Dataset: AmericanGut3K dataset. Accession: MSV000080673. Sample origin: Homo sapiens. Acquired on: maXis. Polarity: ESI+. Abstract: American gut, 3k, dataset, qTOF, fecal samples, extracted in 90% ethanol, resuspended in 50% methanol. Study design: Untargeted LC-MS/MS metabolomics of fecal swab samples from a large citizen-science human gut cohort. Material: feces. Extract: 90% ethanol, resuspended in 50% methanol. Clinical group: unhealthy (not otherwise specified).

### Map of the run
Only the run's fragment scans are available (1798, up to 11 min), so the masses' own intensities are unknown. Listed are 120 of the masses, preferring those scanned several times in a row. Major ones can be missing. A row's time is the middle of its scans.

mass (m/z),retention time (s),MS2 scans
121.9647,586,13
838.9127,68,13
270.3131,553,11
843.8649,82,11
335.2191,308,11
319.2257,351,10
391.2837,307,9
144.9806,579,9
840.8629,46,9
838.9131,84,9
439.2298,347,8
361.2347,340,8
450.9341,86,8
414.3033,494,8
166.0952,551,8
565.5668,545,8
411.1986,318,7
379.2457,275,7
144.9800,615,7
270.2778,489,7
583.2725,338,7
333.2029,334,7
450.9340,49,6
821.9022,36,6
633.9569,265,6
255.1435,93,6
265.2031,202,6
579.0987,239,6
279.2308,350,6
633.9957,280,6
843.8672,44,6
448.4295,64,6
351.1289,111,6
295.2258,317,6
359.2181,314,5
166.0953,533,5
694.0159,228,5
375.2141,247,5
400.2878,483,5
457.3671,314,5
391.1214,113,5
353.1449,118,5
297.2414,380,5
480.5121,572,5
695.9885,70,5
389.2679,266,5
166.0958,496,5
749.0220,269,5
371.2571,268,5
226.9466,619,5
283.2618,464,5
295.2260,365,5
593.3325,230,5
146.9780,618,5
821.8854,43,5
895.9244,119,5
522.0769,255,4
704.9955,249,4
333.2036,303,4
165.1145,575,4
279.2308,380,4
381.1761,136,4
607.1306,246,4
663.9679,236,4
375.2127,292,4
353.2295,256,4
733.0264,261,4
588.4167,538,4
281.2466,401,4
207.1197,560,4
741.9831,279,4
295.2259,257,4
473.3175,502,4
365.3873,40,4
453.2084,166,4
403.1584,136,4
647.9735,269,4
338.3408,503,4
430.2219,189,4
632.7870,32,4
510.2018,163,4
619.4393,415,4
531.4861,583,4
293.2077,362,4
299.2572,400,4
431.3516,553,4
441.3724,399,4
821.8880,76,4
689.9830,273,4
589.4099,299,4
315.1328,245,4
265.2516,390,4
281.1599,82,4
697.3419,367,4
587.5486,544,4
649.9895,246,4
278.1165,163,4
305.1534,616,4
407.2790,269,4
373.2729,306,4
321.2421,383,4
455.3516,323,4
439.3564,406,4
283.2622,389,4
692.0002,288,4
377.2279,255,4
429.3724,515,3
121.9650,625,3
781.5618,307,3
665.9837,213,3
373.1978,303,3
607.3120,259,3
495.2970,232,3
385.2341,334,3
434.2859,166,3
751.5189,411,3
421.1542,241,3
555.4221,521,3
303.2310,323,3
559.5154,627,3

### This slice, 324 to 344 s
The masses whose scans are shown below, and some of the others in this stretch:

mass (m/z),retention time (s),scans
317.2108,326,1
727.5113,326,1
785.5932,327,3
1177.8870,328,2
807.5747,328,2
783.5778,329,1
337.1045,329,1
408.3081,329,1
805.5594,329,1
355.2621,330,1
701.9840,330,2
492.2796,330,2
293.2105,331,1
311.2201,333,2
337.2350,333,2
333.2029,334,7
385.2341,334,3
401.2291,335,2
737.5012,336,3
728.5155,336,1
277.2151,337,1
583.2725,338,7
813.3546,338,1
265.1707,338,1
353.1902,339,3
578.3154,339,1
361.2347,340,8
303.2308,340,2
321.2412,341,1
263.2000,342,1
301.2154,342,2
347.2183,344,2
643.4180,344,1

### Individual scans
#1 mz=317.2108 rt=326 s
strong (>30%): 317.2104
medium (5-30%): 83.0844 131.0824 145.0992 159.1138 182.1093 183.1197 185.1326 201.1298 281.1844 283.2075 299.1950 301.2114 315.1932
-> Best ion formula, uncertain: C20H29O3+.

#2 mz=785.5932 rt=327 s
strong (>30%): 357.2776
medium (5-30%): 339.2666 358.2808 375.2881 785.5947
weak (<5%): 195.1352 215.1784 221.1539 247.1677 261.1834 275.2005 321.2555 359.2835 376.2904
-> Composition C48H81O8+; not identified further. (p = 1.00).
Peak assignments:
  215.1784: C16H23+
  339.2666: C24H35O+
  357.2776: C24H37O2+
  375.2881: C24H39O3+
  785.5947: C48H81O8+ precursor

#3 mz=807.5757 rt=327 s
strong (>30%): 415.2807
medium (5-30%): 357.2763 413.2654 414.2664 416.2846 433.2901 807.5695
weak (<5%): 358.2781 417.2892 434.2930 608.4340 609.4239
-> Composition C48H80NaO8+; not identified further. (p = 1.00) Likely class: Steroids and steroid derivatives.

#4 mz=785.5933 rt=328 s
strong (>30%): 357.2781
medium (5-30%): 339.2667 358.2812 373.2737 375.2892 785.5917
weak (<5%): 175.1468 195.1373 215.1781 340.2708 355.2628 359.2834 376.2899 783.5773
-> Composition C48H81O8+; not identified further. (p = 1.00). Likely class: Steroids and steroid derivatives.
Peak assignments:
  339.2667: C24H35O+
  355.2628: C24H35O2+
  357.2781: C24H37O2+
  373.2737: C24H37O3+
  375.2892: C24H39O3+
  785.5917: C48H81O8+ precursor

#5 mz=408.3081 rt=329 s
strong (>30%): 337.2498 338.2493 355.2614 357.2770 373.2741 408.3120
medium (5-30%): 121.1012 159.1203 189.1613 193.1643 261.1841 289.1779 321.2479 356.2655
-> Composition C24H42NO4+; not identified further. (p = 1.00).
Peak assignments:
  121.1012: C9H13+
  189.1613: C14H21+
  261.1841: C17H25O2+
  337.2498: C24H33O+
  338.2493: C23H32NO+
  355.2614: C24H35O2+ (2 H2O + NH3 lost)
  373.2741: C24H37O3+ (H2O + NH3 lost)
  408.3120: C24H42NO4+ precursor

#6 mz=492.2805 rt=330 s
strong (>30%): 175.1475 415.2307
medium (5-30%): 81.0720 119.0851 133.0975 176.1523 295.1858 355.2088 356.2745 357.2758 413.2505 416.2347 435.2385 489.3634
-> Likely formula C23H38O10 ([M+NH4]+, ion C23H42NO10+). A better scan would help confirm this. (p = 0.87).
Peak assignments:
  119.0851: C9H11+
  175.1475: C13H19+
  355.2088: C19H31O6+
  413.2505: C22H37O7+ (CH5NO3 lost)
  415.2307: C21H35O8+ (C2H7NO2 lost)

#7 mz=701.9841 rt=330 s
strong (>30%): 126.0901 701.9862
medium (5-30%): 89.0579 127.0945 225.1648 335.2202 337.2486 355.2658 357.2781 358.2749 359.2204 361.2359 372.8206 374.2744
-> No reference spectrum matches. No formula scored well. Low-mass fragments fit 89.0579 C4H9O2+. Possible markers: 89.0579 (polyethylene glycol unit).

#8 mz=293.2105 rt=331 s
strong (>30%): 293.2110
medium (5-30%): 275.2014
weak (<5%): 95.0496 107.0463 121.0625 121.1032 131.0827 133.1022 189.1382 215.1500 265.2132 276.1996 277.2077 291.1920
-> Composition C18H29O3+; not identified further.

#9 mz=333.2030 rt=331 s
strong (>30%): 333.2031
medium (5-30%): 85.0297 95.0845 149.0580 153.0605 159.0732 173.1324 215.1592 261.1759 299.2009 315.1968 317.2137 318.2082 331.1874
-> Best ion formula, uncertain: C20H29O4+. A better scan would help confirm this.

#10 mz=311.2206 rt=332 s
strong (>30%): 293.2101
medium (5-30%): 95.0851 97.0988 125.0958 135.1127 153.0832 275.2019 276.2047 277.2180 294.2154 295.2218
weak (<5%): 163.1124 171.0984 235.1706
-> Composition C18H31O4+; not identified further. (p = 0.98).
Peak assignments:
  95.0851: C7H11+
  125.0958: C8H13O+
  163.1124: C11H15O+
  235.1706: C15H23O2+ (C3H8O2 lost)
  275.2019: C18H27O2+ (2 H2O lost)
  293.2101: C18H29O3+ (H2O lost)

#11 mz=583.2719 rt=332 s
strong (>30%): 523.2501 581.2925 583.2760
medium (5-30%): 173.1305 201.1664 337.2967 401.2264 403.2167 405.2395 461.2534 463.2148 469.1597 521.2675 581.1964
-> Best ion formula, uncertain: C27H44NaO12+. A better scan would help confirm this. (p = 0.79).
Peak assignments:
  401.2264: C22H34NaO5+
  403.2167: C16H35O11+
  521.2675: C26H42NaO9+ (CH2O3 lost)
  523.2501: C25H40NaO10+ (C2H4O2 lost)
  583.2760: C27H44NaO12+ precursor

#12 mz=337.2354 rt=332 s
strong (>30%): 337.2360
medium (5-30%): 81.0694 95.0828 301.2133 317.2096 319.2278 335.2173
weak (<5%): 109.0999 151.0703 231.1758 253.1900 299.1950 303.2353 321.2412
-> Composition C20H33O4+; not identified further.

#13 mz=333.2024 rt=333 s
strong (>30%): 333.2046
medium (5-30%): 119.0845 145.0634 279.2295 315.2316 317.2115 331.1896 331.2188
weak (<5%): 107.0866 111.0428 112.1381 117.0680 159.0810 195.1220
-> Best ion formula, uncertain: C20H29O4+. A better scan would help confirm this.

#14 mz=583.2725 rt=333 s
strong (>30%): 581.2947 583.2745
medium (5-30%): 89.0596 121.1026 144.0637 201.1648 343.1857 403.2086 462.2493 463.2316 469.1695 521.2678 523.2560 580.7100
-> Best ion formula, uncertain: C29H43O12+. (p = 0.57).
Peak assignments:
  89.0596: C4H9O2+
  121.1026: C9H13+
  201.1648: C15H21+
  403.2086: C23H31O6+
  463.2316: C25H35O8+
  469.1695: C22H29O11+
  521.2678: C28H41O9+ (CH2O3 lost)
  523.2560: C27H39O10+ (C2H4O2 lost)
  583.2745: C29H43O12+ precursor

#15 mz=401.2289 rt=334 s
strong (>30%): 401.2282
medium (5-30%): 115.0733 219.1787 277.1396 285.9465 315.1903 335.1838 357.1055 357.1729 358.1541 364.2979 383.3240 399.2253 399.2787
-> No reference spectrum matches. No formula scored well.

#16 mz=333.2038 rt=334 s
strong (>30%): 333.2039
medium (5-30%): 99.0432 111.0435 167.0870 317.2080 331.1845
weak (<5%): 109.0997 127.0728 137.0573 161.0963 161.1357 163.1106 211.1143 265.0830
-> Best ion formula, uncertain: C20H29O4+. A better scan would help confirm this.

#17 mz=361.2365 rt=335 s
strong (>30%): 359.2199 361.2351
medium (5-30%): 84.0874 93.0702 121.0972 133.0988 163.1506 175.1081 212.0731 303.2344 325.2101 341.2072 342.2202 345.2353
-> Best ion formula, uncertain: C22H33O4+.

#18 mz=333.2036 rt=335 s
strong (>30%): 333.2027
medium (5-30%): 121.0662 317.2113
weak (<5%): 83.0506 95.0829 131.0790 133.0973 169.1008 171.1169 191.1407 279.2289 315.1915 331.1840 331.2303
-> Best ion formula, uncertain: C18H30NaO4+. Another ion of the same compound would help confirm this.

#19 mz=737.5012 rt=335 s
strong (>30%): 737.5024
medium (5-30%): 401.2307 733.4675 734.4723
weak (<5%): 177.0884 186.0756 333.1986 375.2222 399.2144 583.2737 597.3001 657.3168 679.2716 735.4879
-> Best ion formula, uncertain: C36H74NaO13+. Another ion of the same compound would help confirm this.

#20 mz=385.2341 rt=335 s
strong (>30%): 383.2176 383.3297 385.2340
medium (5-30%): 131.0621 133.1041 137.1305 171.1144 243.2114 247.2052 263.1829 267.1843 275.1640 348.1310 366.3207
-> Best ion formula, uncertain: C22H34NaO4+.

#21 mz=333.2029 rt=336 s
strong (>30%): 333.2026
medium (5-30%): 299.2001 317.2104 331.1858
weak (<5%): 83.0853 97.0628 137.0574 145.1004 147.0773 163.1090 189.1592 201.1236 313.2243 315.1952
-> Best ion formula, uncertain: C20H29O4+. A better scan would help confirm this.

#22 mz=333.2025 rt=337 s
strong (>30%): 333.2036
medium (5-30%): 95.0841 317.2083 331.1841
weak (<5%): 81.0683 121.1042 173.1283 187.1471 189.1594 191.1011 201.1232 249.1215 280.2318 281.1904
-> Best ion formula, uncertain: C20H29O4+. A better scan would help confirm this.

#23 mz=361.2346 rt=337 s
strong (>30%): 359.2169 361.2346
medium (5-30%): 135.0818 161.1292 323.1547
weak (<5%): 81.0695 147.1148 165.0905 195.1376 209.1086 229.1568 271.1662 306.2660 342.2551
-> Best ion formula, uncertain: C20H34NaO4+. A better scan would help confirm this.

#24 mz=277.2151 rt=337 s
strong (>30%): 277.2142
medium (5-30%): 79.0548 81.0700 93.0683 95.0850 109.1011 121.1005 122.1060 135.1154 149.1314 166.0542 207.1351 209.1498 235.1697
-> Composition C18H29O2+; not identified further. (p = 0.97).
Peak assignments:
  79.0548: C6H7+
  81.0700: C6H9+
  93.0683: C7H9+
  95.0850: C7H11+
  109.1011: C8H13+
  121.1005: C9H13+
  135.1154: C10H15+
  149.1314: C11H17+
  235.1697: C15H23O2+ (C3H6 lost)
  277.2142: C18H29O2+ precursor

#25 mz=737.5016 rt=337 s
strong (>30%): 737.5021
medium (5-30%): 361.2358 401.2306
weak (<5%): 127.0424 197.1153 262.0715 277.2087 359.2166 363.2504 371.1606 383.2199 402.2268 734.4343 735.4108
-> Best ion formula, uncertain: C36H74NaO13+. Another ion of the same compound would help confirm this.

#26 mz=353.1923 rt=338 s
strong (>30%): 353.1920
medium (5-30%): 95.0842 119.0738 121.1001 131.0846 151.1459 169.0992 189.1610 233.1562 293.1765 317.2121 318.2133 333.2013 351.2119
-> Best ion formula, uncertain: C17H30NaO6+. A better scan would help confirm this.

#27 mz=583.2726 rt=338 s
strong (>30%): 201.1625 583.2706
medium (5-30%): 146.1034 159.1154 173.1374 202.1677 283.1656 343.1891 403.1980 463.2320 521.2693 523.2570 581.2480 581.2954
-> Best ion formula, uncertain: C27H44NaO12+. A better scan would help confirm this. (p = 0.81).
Peak assignments:
  343.1891: C19H28NaO4+
  403.1980: C19H31O9+
  521.2693: C26H42NaO9+ (CH2O3 lost)
  523.2570: C27H39O10+
  583.2706: C27H44NaO12+ precursor

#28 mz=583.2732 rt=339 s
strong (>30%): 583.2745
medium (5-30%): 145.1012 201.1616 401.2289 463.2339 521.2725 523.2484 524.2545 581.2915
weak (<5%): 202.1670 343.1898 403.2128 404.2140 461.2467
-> Likely formula C27H44O12 ([M+Na]+, ion C27H44NaO12+). (p = 0.71).
Peak assignments:
  145.1012: C11H13+
  343.1898: C19H28NaO4+
  403.2128: C16H35O11+
  461.2467: C24H38NaO7+
  521.2725: C26H42NaO9+ (CH2O3 lost)
  523.2484: C25H40NaO10+ (C2H4O2 lost)
  583.2745: C27H44NaO12+ precursor

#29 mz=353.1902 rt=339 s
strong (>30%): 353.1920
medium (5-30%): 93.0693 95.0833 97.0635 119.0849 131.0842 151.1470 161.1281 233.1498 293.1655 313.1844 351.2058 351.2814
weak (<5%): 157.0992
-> Composition C17H30NaO6+; not identified further. A better scan would help confirm this.

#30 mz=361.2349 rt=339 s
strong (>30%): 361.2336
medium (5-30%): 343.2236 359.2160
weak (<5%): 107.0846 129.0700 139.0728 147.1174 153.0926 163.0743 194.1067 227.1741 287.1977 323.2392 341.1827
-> Best ion formula, uncertain: C20H34NaO4+. A better scan would help confirm this.

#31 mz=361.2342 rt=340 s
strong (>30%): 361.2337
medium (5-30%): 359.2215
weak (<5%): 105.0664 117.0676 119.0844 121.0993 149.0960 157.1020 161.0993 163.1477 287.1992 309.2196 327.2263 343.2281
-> Best ion formula, uncertain: C20H34NaO4+. A better scan would help confirm this.

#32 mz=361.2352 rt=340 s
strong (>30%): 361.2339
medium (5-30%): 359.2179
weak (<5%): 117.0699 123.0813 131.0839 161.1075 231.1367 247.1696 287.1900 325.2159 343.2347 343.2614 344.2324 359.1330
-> Best ion formula, uncertain: C20H34NaO4+. A better scan would help confirm this.

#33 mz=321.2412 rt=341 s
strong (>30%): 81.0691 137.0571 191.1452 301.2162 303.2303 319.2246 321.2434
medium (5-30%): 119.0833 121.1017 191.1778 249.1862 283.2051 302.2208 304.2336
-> Composition C20H33O3+; not identified further. (p = 1.00).
Peak assignments:
  81.0691: C6H9+
  121.1017: C9H13+
  191.1778: C14H23+
  249.1862: C16H25O2+ (C4H8O lost)
  303.2303: C20H31O2+ (H2O lost)
  321.2434: C20H33O3+ precursor

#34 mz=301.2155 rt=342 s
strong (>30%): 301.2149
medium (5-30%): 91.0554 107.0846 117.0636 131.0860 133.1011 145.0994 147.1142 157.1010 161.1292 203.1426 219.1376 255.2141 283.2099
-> Composition C20H29O2+; not identified further. (p = 0.99).
Peak assignments:
  91.0554: C7H7+
  107.0846: C8H11+
  131.0860: C10H11+
  133.1011: C10H13+
  145.0994: C11H13+
  157.1010: C12H13+
  203.1426: C14H19O+ (C6H10O lost)
  219.1376: C14H19O2+ (C6H10 lost)
  301.2149: C20H29O2+ precursor

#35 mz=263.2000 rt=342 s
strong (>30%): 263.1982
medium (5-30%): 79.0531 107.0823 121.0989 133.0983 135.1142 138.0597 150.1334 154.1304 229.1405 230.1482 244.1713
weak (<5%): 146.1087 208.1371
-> Best ion formula, uncertain: C17H27O2+. The call may need more than this one scan.

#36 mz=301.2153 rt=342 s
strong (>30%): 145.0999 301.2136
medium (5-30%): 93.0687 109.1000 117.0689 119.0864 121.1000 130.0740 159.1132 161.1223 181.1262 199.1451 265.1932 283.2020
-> Composition C20H29O2+; not identified further. (p = 0.98).
Peak assignments:
  93.0687: C7H9+
  109.1000: C8H13+
  117.0689: C9H9+
  119.0864: C9H11+
  121.1000: C9H13+
  145.0999: C11H13+
  265.1932: C20H25+ (2 H2O lost)
  283.2020: C20H27O+ (H2O lost)
  301.2136: C20H29O2+ precursor

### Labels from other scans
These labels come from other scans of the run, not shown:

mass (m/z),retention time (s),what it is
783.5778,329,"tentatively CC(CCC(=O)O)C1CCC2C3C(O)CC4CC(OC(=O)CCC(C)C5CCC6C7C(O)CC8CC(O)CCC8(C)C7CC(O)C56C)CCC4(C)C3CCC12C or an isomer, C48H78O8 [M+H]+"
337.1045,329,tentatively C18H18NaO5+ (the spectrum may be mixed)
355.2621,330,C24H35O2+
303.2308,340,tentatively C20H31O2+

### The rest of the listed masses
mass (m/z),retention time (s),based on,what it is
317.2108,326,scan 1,tentatively C20H29O3+
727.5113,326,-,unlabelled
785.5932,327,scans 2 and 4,C48H81O8+
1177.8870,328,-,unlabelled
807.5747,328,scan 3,C48H80NaO8+
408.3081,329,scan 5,C24H42NO4+
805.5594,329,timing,probably [M+Na]+ of the molecule that gives 783.5778 (C48H78O8)
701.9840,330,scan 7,unlabelled
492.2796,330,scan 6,probably C23H38O10 [M+NH4]+
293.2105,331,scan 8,probably C18H29O3+
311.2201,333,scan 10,C18H31O4+
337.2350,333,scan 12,probably C20H33O4+
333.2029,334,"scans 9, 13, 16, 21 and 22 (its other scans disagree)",tentatively C20H29O4+
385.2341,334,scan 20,tentatively C22H34NaO4+
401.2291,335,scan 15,unlabelled
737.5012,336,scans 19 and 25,tentatively C36H74NaO13+
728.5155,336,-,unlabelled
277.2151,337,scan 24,C18H29O2+
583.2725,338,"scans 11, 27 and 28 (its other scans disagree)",probably C27H44O12 [M+Na]+
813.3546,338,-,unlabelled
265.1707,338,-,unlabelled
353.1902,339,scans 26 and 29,tentatively C17H30NaO6+
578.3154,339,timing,probably [M+NH4]+ of the molecule that gives 583.2725 (C27H44O12)
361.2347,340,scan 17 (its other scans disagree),tentatively C22H33O4+
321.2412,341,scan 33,C20H33O3+
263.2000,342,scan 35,tentatively C17H27O2+
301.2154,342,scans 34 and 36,C20H29O2+
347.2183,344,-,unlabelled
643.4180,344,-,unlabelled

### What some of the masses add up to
- At 329 s, 2 masses probably come from one molecule, tentatively CC(CCC(=O)O)C1CCC2C3C(O)CC4CC(OC(=O)CCC(C)C5CCC6C7C(O)CC8CC(O)CCC8(C)C7CC(O)C56C)CCC4(C)C3CCC12C or an isomer (C48H78O8): 783.5778 [M+H]+ and 805.5594 [M+Na]+.
- At 338 s, 2 masses probably come from one molecule, C27H44O12: 583.2725 [M+Na]+ and 578.3154 [M+NH4]+.